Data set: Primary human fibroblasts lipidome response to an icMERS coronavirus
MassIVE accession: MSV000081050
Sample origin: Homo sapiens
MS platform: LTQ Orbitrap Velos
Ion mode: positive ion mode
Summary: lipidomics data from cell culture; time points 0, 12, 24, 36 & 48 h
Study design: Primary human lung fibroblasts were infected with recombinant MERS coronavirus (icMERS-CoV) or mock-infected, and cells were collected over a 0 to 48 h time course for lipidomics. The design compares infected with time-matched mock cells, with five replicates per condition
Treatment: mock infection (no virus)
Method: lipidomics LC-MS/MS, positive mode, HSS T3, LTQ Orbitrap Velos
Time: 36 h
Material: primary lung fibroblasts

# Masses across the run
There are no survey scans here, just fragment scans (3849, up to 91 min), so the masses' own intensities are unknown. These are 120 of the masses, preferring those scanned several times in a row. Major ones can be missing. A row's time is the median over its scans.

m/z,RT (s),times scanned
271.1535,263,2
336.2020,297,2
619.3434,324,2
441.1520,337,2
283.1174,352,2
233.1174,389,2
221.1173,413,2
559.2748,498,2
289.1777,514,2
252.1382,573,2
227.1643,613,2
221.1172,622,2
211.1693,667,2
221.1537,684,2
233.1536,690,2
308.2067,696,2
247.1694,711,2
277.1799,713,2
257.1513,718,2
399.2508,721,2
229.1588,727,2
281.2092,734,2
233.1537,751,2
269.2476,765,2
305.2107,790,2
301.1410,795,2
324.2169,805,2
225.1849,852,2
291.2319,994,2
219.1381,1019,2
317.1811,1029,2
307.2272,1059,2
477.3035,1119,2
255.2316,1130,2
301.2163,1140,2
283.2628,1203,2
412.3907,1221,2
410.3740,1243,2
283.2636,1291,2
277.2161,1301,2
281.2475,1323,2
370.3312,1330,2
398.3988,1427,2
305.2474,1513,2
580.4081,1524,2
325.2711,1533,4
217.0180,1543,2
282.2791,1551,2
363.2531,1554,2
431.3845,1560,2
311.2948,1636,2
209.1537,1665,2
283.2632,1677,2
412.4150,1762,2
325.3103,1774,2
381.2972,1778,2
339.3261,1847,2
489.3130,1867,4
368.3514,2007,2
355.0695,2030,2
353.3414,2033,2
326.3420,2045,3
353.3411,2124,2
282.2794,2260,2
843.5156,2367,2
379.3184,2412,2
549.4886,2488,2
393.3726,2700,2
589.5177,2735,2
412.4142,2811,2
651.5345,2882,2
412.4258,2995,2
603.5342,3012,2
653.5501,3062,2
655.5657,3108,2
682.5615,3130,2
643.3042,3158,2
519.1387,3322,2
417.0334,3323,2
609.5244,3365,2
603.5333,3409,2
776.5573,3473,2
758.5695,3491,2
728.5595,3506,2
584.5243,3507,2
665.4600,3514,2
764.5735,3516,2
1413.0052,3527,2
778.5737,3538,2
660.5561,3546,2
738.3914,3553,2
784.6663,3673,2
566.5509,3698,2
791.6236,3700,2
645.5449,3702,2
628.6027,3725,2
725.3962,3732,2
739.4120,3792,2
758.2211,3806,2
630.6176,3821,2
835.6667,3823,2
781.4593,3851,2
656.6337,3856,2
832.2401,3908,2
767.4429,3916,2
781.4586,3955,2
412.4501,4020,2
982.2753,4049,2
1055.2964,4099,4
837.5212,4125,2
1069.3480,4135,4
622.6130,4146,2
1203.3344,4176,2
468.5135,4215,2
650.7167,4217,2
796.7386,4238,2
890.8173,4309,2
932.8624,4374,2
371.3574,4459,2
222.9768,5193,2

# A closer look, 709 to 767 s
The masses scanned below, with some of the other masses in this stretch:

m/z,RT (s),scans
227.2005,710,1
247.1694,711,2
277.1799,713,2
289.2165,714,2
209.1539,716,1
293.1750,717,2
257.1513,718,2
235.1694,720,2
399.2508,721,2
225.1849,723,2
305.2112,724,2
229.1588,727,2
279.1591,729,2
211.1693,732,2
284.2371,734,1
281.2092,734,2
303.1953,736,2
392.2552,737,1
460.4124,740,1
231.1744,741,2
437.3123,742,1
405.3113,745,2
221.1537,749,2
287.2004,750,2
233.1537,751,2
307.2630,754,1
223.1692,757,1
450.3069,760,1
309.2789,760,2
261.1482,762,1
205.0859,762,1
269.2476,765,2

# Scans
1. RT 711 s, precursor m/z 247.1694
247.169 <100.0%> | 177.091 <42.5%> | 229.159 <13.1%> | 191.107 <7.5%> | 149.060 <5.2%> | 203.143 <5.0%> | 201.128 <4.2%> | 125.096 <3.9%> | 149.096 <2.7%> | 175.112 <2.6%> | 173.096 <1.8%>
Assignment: Ion formula C16H23O2+; adduct and structure open. (p = 1.00).
Fragment ions:
- 247.169 C16H23O2+ (precursor)
- 229.159 C16H21O+ loss of H2O
- 203.143 C14H19O+ loss of C2H4O
- 201.128 C14H17O+ loss of C2H6O
- 191.107 C12H15O2+ loss of C4H8
- 177.091 C11H13O2+ loss of C5H10
- 175.112 C12H15O+ loss of C4H8O
- 173.096 C12H13O+ loss of C4H10O
- 149.096 C10H13O+ loss of C6H10O
- 149.060 C9H9O2+ loss of C7H14
- 125.096 C8H13O+

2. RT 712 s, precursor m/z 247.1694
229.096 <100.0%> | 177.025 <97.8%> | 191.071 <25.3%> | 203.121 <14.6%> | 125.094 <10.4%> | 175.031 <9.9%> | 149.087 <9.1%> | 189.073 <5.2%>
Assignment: Ion formula C16H23O2+; adduct and structure open. A better scan would help confirm this. Some main peaks are unassigned, so the spectrum may be mixed.

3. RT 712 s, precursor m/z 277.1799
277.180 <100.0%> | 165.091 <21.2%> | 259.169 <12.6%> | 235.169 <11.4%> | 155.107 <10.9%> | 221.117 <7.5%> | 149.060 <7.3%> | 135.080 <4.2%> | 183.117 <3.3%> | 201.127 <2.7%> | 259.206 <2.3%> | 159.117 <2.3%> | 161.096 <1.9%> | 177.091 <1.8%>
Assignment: Ion formula C17H25O3+; adduct and structure open. (p = 0.98).
Fragment ions:
- 277.180 C17H25O3+ (precursor)
- 259.169 C17H23O2+ loss of H2O
- 235.169 C15H23O2+ loss of C2H2O
- 221.117 C13H17O3+ loss of C4H8
- 201.127 C14H17O+ loss of C3H8O2
- 183.117 C14H15+
- 177.091 C11H13O2+
- 165.091 C10H13O2+
- 161.096 C11H13O+
- 159.117 C12H15+
- 155.107 C9H15O2+
- 149.060 C9H9O2+
- 135.080 C9H11O+

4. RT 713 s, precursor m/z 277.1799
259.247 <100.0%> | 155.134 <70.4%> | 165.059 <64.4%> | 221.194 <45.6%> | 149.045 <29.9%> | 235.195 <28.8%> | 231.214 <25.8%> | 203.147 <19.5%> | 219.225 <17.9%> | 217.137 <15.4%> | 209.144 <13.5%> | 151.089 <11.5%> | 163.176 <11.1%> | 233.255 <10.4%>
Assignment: Ion formula C17H25O3+; adduct and structure open. A better scan would help confirm this. Some main peaks are unassigned, so the spectrum may be mixed.

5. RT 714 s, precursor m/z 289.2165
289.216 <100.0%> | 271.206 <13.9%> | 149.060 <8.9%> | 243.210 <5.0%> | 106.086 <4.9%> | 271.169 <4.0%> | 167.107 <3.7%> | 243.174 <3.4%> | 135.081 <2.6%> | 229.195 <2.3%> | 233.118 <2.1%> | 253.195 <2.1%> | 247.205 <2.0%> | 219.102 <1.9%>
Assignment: Ion formula C19H29O2+; adduct and structure open. (p = 1.00).
Fragment ions:
- 289.216 C19H29O2+ (precursor)
- 271.206 C19H27O+ loss of H2O
- 253.195 C19H25+ loss of 2 H2O
- 247.205 C17H27O+ loss of C2H2O
- 243.210 C18H27+ loss of CH2O2
- 243.174 C17H23O+ loss of C2H6O
- 229.195 C17H25+ loss of C2H4O2
- 167.107 C10H15O2+
- 149.060 C9H9O2+
- 135.081 C9H11O+

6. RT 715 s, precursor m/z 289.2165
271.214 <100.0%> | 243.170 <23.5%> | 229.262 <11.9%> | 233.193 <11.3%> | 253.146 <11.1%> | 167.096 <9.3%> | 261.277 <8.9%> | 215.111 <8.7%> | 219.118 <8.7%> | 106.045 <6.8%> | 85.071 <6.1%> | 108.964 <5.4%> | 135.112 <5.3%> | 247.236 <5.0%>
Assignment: Ion formula C19H29O2+; adduct and structure open. A better scan would help confirm this. Some main peaks are unassigned, so the spectrum may be mixed.

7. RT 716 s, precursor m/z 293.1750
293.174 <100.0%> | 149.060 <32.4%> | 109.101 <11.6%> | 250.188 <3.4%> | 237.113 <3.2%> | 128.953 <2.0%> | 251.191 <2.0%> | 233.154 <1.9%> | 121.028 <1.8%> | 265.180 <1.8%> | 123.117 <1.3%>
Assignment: Ion formula C17H25O4+; adduct and structure open. (p = 1.00).
Fragment ions:
- 293.174 C17H25O4+ (precursor)
- 265.180 C16H25O3+ loss of CO
- 237.113 C13H17O4+ loss of C4H8
- 233.154 C15H21O2+ loss of C2H4O2
- 149.060 C9H9O2+
- 123.117 C9H15+
- 121.028 C7H5O2+
- 109.101 C8H13+

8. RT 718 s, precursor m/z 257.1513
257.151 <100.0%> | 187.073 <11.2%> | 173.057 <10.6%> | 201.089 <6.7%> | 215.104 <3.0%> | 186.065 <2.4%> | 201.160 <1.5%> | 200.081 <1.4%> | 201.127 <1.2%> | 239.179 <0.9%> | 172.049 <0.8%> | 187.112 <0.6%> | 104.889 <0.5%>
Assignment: C15H22NaO2+; most likely C15H22O2 as [M+Na]+. No structure assigned. Another ion of the same compound would help confirm this. (p = 0.87).
Fragment ions:
- 257.151 C15H22NaO2+ (precursor)
- 215.104 C12H16NaO2+ loss of C3H6
- 201.127 C14H17O+
- 201.089 C11H14NaO2+ loss of C4H8
- 200.081 C11H13NaO2+•
- 187.112 C13H15O+
- 187.073 C10H12NaO2+ loss of C5H10
- 186.065 C10H11NaO2+•
- 173.057 C9H10NaO2+ loss of C6H12

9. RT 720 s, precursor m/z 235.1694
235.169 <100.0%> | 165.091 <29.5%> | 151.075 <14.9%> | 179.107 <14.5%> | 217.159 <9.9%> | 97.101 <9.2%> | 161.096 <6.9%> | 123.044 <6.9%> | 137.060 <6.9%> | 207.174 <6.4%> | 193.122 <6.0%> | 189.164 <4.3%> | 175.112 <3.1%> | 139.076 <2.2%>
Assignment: C15H23O2+; most likely C15H22O2 as [M+H]+. No structure assigned. (p = 0.93).
Fragment ions:
- 235.169 C15H23O2+ (precursor)
- 217.159 C15H21O+ loss of H2O
- 207.174 C14H23O+ loss of CO
- 193.122 C12H17O2+ loss of C3H6
- 189.164 C14H21+ loss of CH2O2
- 179.107 C11H15O2+ loss of C4H8
- 175.112 C12H15O+ loss of C3H8O
- 165.091 C10H13O2+ loss of C5H10
- 161.096 C11H13O+ loss of C4H10O
- 151.075 C9H11O2+ loss of C6H12
- 139.076 C8H11O2+ loss of C7H12
- 137.060 C8H9O2+ loss of C7H14
- 123.044 C7H7O2+
- 97.101 C7H13+

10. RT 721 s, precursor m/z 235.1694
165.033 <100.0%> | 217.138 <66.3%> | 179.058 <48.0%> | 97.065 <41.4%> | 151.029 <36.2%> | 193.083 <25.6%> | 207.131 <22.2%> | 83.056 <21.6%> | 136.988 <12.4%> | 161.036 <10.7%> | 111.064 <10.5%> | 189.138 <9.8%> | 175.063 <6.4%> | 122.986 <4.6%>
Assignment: Ion formula C15H23O2+; adduct and structure open. A better scan would help confirm this. Some main peaks are unassigned, so the spectrum may be mixed.

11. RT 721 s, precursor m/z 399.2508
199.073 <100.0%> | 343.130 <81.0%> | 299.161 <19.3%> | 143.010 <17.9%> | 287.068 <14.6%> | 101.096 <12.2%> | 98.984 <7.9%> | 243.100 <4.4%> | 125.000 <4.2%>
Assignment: Likely Tri(butoxyethyl)phosphate, CCCCOCCOP(=O)(OCCOCCCC)OCCOCCCC (C18H39O7P, [M+H]+). (p = 0.87). Class: Organic phosphoric acids and derivatives.
Structure candidates for C18H39O7P [M+H]+, most likely first:
- Tri(butoxyethyl)phosphate, CCCCOCCOP(=O)(OCCOCCCC)OCCOCCCC: 0.87
- none of these: 0.13
Fragment ions:
- 299.161 C12H28O6P+ from *OP(=O)(OCCOCCCC)OCCOCCCC
- 243.100 C8H20O6P+
- 199.073 C6H16O5P+
- 143.010 C2H8O5P+
- 125.000 C2H6O4P+
- 101.096 C6H13O+ from *CCOCCCC
- 98.984 H4O4P+

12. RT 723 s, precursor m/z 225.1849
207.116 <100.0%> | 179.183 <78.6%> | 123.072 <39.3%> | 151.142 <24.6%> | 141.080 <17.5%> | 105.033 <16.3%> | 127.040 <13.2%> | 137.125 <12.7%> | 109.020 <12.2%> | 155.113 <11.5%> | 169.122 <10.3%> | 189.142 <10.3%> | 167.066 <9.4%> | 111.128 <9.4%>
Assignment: Ion formula C14H25O2+; adduct and structure open. A better scan would help confirm this. Some main peaks are unassigned, so the spectrum may be mixed.

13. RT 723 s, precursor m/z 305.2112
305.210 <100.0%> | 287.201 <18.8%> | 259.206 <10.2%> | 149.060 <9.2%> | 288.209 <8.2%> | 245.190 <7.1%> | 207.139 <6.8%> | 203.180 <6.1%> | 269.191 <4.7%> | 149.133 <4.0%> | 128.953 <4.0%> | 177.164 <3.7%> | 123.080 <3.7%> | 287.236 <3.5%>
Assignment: Ion formula C19H29O3+; adduct and structure open. (p = 0.99).
Fragment ions:
- 305.210 C19H29O3+ (precursor)
- 288.209 C19H28O2+•
- 287.201 C19H27O2+ loss of H2O
- 269.191 C19H25O+ loss of 2 H2O
- 259.206 C18H27O+ loss of CH2O2
- 245.190 C17H25O+ loss of C2H4O2
- 207.139 C13H19O2+ loss of C6H10O
- 203.180 C15H23+
- 177.164 C13H21+
- 149.133 C11H17+
- 149.060 C9H9O2+
- 123.080 C8H11O+

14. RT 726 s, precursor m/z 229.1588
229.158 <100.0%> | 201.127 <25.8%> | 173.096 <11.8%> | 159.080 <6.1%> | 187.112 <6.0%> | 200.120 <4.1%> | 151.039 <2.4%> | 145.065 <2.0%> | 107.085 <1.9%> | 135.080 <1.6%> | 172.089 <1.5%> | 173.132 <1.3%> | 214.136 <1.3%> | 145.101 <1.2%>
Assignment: Ion formula C16H21O+; adduct and structure open. (p = 0.99).
Fragment ions:
- 229.158 C16H21O+ (precursor)
- 201.127 C14H17O+ loss of C2H4
- 200.120 C14H16O+•
- 187.112 C13H15O+ loss of C3H6
- 173.132 C13H17+ loss of C3H4O
- 173.096 C12H13O+ loss of C4H8
- 159.080 C11H11O+ loss of C5H10
- 145.101 C11H13+ loss of C5H8O
- 145.065 C10H9O+ loss of C6H12
- 135.080 C9H11O+ loss of C7H10
- 107.085 C8H11+

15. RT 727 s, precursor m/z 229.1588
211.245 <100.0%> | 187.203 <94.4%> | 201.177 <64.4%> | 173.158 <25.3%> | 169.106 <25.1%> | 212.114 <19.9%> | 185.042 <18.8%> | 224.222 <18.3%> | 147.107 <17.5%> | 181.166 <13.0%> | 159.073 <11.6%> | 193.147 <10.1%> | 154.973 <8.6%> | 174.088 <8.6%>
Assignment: Ion formula C16H21O+; adduct and structure open. A better scan would help confirm this. Some main peaks are unassigned, so the spectrum may be mixed.

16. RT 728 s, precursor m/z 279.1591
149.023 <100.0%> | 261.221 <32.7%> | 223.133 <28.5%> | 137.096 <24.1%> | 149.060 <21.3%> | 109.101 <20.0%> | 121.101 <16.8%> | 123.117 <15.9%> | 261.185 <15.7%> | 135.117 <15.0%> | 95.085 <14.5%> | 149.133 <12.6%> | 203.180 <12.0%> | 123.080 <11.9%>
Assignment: C16H23O4+; most likely C16H22O4 as [M+H]+. No structure assigned. (p = 1.00). Class: Benzene and substituted derivatives.
Structure candidates for C16H22O4 [M+H]+, most likely first:
- Dibutyl phthalate, CCCCOC(=O)c1ccccc1C(=O)OCCCC: 0.27
- Diisobutyl phthalate, CC(C)COC(=O)c1ccccc1C(=O)OCC(C)C: 0.14
- MEHP, CCCCC(CC)COC(=O)c1ccccc1C(=O)O: 0.05
- Octyl hydrogen phthalate, CCCCCCCCOC(=O)c1ccccc1C(=O)O: 0.05
- di-sec-butyl phthalate, CCC(C)OC(=O)c1ccccc1C(=O)OC(C)CC: 0.04
- none of these: 0.45
Fragment ions:
- 223.133 C13H19O3+ loss of C3H4O
- 149.133 C11H17+
- 149.060 C9H9O2+
- 149.023 C8H5O3+
- 137.096 C9H13O+
- 135.117 C10H15+
- 123.117 C9H15+
- 123.080 C8H11O+
- 121.101 C9H13+
- 109.101 C8H13+
- 95.085 C7H11+

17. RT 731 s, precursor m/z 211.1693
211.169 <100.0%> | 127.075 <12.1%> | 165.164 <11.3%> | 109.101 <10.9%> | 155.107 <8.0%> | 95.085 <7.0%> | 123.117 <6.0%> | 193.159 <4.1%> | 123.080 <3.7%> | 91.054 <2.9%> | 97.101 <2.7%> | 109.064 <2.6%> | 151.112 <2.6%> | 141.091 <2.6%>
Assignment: C13H23O2+; most likely C13H22O2 as [M+H]+. No structure assigned. (p = 0.97).
Structure candidates for C13H22O2 [M+H]+, most likely first:
- 2-heptyl-3,4-dimethyl-2H-furan-5-one, CCCCCCCC1OC(=O)C(C)=C1C: 0.17
- 5-methyl-3-(5-methylheptyl)furan-2(5H)-one, CCC(C)CCCCC1=CC(C)OC1=O: 0.04
- 3-nonylideneoxolan-2-one, CCCCCCCCC=C1CCOC1=O: 0.03
- none of these: 0.76
Fragment ions:
- 211.169 C13H23O2+ (precursor)
- 193.159 C13H21O+ loss of H2O
- 165.164 C12H21+ loss of CH2O2
- 155.107 C9H15O2+ loss of C4H8
- 151.112 C10H15O+ loss of C3H8O
- 141.091 C8H13O2+ loss of C5H10
- 127.075 C7H11O2+ loss of C6H12
- 123.117 C9H15+ loss of C4H8O2
- 123.080 C8H11O+ loss of C5H12O
- 109.101 C8H13+
- 109.064 C7H9O+
- 97.101 C7H13+
- 95.085 C7H11+
- 91.054 C7H7+

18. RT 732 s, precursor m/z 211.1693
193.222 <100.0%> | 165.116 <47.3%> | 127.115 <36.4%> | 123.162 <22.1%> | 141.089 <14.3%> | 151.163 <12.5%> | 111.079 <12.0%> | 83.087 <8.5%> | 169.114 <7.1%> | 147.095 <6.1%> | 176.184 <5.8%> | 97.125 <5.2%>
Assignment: Ion formula C13H23O2+; adduct and structure open. A better scan would help confirm this. Some main peaks are unassigned, so the spectrum may be mixed.

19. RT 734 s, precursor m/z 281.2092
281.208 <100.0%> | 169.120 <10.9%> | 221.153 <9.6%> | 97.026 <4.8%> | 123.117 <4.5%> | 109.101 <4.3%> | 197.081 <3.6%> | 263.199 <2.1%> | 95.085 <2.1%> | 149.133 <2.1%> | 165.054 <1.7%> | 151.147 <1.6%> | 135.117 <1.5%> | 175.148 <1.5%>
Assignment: Precursor loses H2O to 263.199. By mass alone: 123.117 C9H15+, 109.101 C8H13+, 95.085 C7H11+. Formula: undetermined. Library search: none.

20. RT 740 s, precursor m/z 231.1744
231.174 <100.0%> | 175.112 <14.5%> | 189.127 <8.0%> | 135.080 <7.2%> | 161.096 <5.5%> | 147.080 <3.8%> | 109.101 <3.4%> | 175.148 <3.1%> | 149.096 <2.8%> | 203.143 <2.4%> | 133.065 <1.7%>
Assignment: Ion formula C16H23O+; adduct and structure open. (p = 0.99).
Fragment ions:
- 231.174 C16H23O+ (precursor)
- 203.143 C14H19O+ loss of C2H4
- 189.127 C13H17O+ loss of C3H6
- 175.148 C13H19+ loss of C3H4O
- 175.112 C12H15O+ loss of C4H8
- 161.096 C11H13O+ loss of C5H10
- 149.096 C10H13O+ loss of C6H10
- 147.080 C10H11O+ loss of C6H12
- 135.080 C9H11O+ loss of C7H12
- 133.065 C9H9O+ loss of C7H14
- 109.101 C8H13+

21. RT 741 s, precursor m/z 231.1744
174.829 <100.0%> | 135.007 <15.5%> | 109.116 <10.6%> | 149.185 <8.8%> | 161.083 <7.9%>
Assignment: Ion formula C16H23O+; adduct and structure open. A better scan would help confirm this. Some main peaks are unassigned, so the spectrum may be mixed.

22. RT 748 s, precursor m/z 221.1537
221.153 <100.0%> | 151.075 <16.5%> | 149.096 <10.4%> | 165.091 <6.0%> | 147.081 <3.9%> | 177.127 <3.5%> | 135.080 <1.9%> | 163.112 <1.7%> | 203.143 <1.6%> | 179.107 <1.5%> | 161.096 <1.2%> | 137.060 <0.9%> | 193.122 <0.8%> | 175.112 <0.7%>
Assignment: Ion formula C14H21O2+; adduct and structure open. (p = 1.00). Class: Organooxygen compounds.
Fragment ions:
- 221.153 C14H21O2+ (precursor)
- 203.143 C14H19O+ loss of H2O
- 193.122 C12H17O2+ loss of C2H4
- 179.107 C11H15O2+ loss of C3H6
- 177.127 C12H17O+ loss of C2H4O
- 175.112 C12H15O+ loss of C2H6O
- 165.091 C10H13O2+ loss of C4H8
- 163.112 C11H15O+ loss of C3H6O
- 161.096 C11H13O+ loss of C3H8O
- 151.075 C9H11O2+ loss of C5H10
- 149.096 C10H13O+ loss of C4H8O
- 147.081 C10H11O+ loss of C4H10O
- 137.060 C8H9O2+ loss of C6H12
- 135.080 C9H11O+ loss of C5H10O

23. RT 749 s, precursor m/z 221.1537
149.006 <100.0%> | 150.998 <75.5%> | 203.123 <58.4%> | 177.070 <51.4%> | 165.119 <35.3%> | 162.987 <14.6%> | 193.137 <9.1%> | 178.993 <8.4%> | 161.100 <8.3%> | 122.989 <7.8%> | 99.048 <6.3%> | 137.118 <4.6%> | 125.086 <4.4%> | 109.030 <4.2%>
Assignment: Ion formula C14H21O2+; adduct and structure open. A better scan would help confirm this. Some main peaks are unassigned, so the spectrum may be mixed.

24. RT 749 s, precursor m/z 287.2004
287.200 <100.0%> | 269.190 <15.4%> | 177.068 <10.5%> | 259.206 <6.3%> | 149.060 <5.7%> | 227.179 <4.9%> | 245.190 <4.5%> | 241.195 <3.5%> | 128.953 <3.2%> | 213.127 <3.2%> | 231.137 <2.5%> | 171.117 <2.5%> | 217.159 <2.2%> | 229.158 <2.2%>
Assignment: Ion formula C19H27O2+; adduct and structure open. (p = 1.00).
Fragment ions:
- 287.200 C19H27O2+ (precursor)
- 269.190 C19H25O+ loss of H2O
- 259.206 C18H27O+ loss of CO
- 245.190 C17H25O+ loss of C2H2O
- 241.195 C18H25+ loss of CH2O2
- 231.137 C15H19O2+ loss of C4H8
- 229.158 C16H21O+ loss of C3H6O
- 227.179 C17H23+ loss of C2H4O2
- 217.159 C15H21O+ loss of C4H6O
- 213.127 C15H17O+ loss of C4H10O
- 171.117 C13H15+
- 149.060 C9H9O2+

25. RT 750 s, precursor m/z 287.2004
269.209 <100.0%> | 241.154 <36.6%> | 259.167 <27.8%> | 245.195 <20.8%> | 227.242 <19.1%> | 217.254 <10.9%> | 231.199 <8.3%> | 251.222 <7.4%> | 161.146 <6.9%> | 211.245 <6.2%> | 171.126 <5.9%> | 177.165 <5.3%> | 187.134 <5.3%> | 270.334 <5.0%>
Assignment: Ion formula C19H27O2+; adduct and structure open. A better scan would help confirm this. Some main peaks are unassigned, so the spectrum may be mixed.

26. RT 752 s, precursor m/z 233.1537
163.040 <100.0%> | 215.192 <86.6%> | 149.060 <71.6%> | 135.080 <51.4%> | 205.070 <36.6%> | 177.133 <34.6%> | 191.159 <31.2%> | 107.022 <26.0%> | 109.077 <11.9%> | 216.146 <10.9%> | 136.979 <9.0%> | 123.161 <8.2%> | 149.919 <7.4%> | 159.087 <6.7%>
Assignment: Ion formula C15H21O2+; adduct and structure open. A better scan would help confirm this. Some main peaks are unassigned, so the spectrum may be mixed.

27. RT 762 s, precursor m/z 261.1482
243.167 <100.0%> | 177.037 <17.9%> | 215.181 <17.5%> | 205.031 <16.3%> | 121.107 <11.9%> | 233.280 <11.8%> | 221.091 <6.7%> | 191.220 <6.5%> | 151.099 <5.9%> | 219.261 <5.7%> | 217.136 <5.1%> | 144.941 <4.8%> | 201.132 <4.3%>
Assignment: Ion formula C16H21O3+; adduct and structure open. A better scan would help confirm this. Some main peaks are unassigned, so the spectrum may be mixed.

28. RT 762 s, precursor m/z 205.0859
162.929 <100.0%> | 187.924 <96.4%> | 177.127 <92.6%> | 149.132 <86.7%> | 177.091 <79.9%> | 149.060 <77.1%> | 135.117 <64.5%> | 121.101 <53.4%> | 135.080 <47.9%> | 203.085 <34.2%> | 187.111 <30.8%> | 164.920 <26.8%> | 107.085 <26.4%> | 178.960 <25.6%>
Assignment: Best ion formula, uncertain: C12H13O3+. The call may need more than this one scan.

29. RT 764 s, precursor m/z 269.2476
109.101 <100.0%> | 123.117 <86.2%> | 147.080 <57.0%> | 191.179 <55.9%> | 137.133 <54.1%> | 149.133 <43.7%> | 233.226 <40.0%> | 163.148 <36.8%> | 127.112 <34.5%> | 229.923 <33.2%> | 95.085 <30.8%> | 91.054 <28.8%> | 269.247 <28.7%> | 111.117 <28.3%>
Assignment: C17H33O2+; most likely C17H32O2 as [M+H]+. No structure assigned. (p = 0.85).
Fragment ions:
- 269.247 C17H33O2+ (precursor)
- 233.226 C17H29+ loss of 2 H2O
- 191.179 C14H23+
- 137.133 C10H17+
- 127.112 C8H15O+
- 123.117 C9H15+
- 111.117 C8H15+
- 109.101 C8H13+
- 95.085 C7H11+
- 91.054 C7H7+

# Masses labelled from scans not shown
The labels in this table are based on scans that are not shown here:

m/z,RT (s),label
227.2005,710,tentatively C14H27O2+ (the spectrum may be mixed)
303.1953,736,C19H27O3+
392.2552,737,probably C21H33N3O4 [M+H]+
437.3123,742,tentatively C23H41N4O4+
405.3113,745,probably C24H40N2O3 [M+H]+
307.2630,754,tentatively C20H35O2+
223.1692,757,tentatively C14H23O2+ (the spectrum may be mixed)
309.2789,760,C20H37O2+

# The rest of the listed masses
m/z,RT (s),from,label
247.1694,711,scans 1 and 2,C16H23O2+
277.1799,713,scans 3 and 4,C17H25O3+
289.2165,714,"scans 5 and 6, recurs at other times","C19H29O2+ (perhaps background, or a peak's tail)"
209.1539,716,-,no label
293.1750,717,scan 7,C17H25O4+
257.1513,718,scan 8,probably C15H22O2 [M+Na]+
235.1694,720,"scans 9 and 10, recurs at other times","probably C15H22O2 [M+H]+ (perhaps background, or a peak's tail)"
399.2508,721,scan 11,"likely Tri(butoxyethyl)phosphate, C18H39O7P [M+H]+, usually a lab contaminant"
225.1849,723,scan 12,probably C14H25O2+ (the spectrum may be mixed)
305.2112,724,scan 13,C19H29O3+
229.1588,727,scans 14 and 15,C16H21O+
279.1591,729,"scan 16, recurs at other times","probably C16H22O4 [M+H]+ (perhaps background, or a peak's tail)"
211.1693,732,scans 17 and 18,probably C13H22O2 [M+H]+
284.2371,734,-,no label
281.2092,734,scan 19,no label
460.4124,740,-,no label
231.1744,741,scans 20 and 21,C16H23O+
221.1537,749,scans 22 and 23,C14H21O2+
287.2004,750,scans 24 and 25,C19H27O2+
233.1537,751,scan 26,probably C15H21O2+ (the spectrum may be mixed)
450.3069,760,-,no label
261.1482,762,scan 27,probably C16H21O3+ (the spectrum may be mixed)
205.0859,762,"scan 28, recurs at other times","tentatively C12H13O3+ (perhaps background, or a peak's tail)"
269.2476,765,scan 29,probably C17H32O2 [M+H]+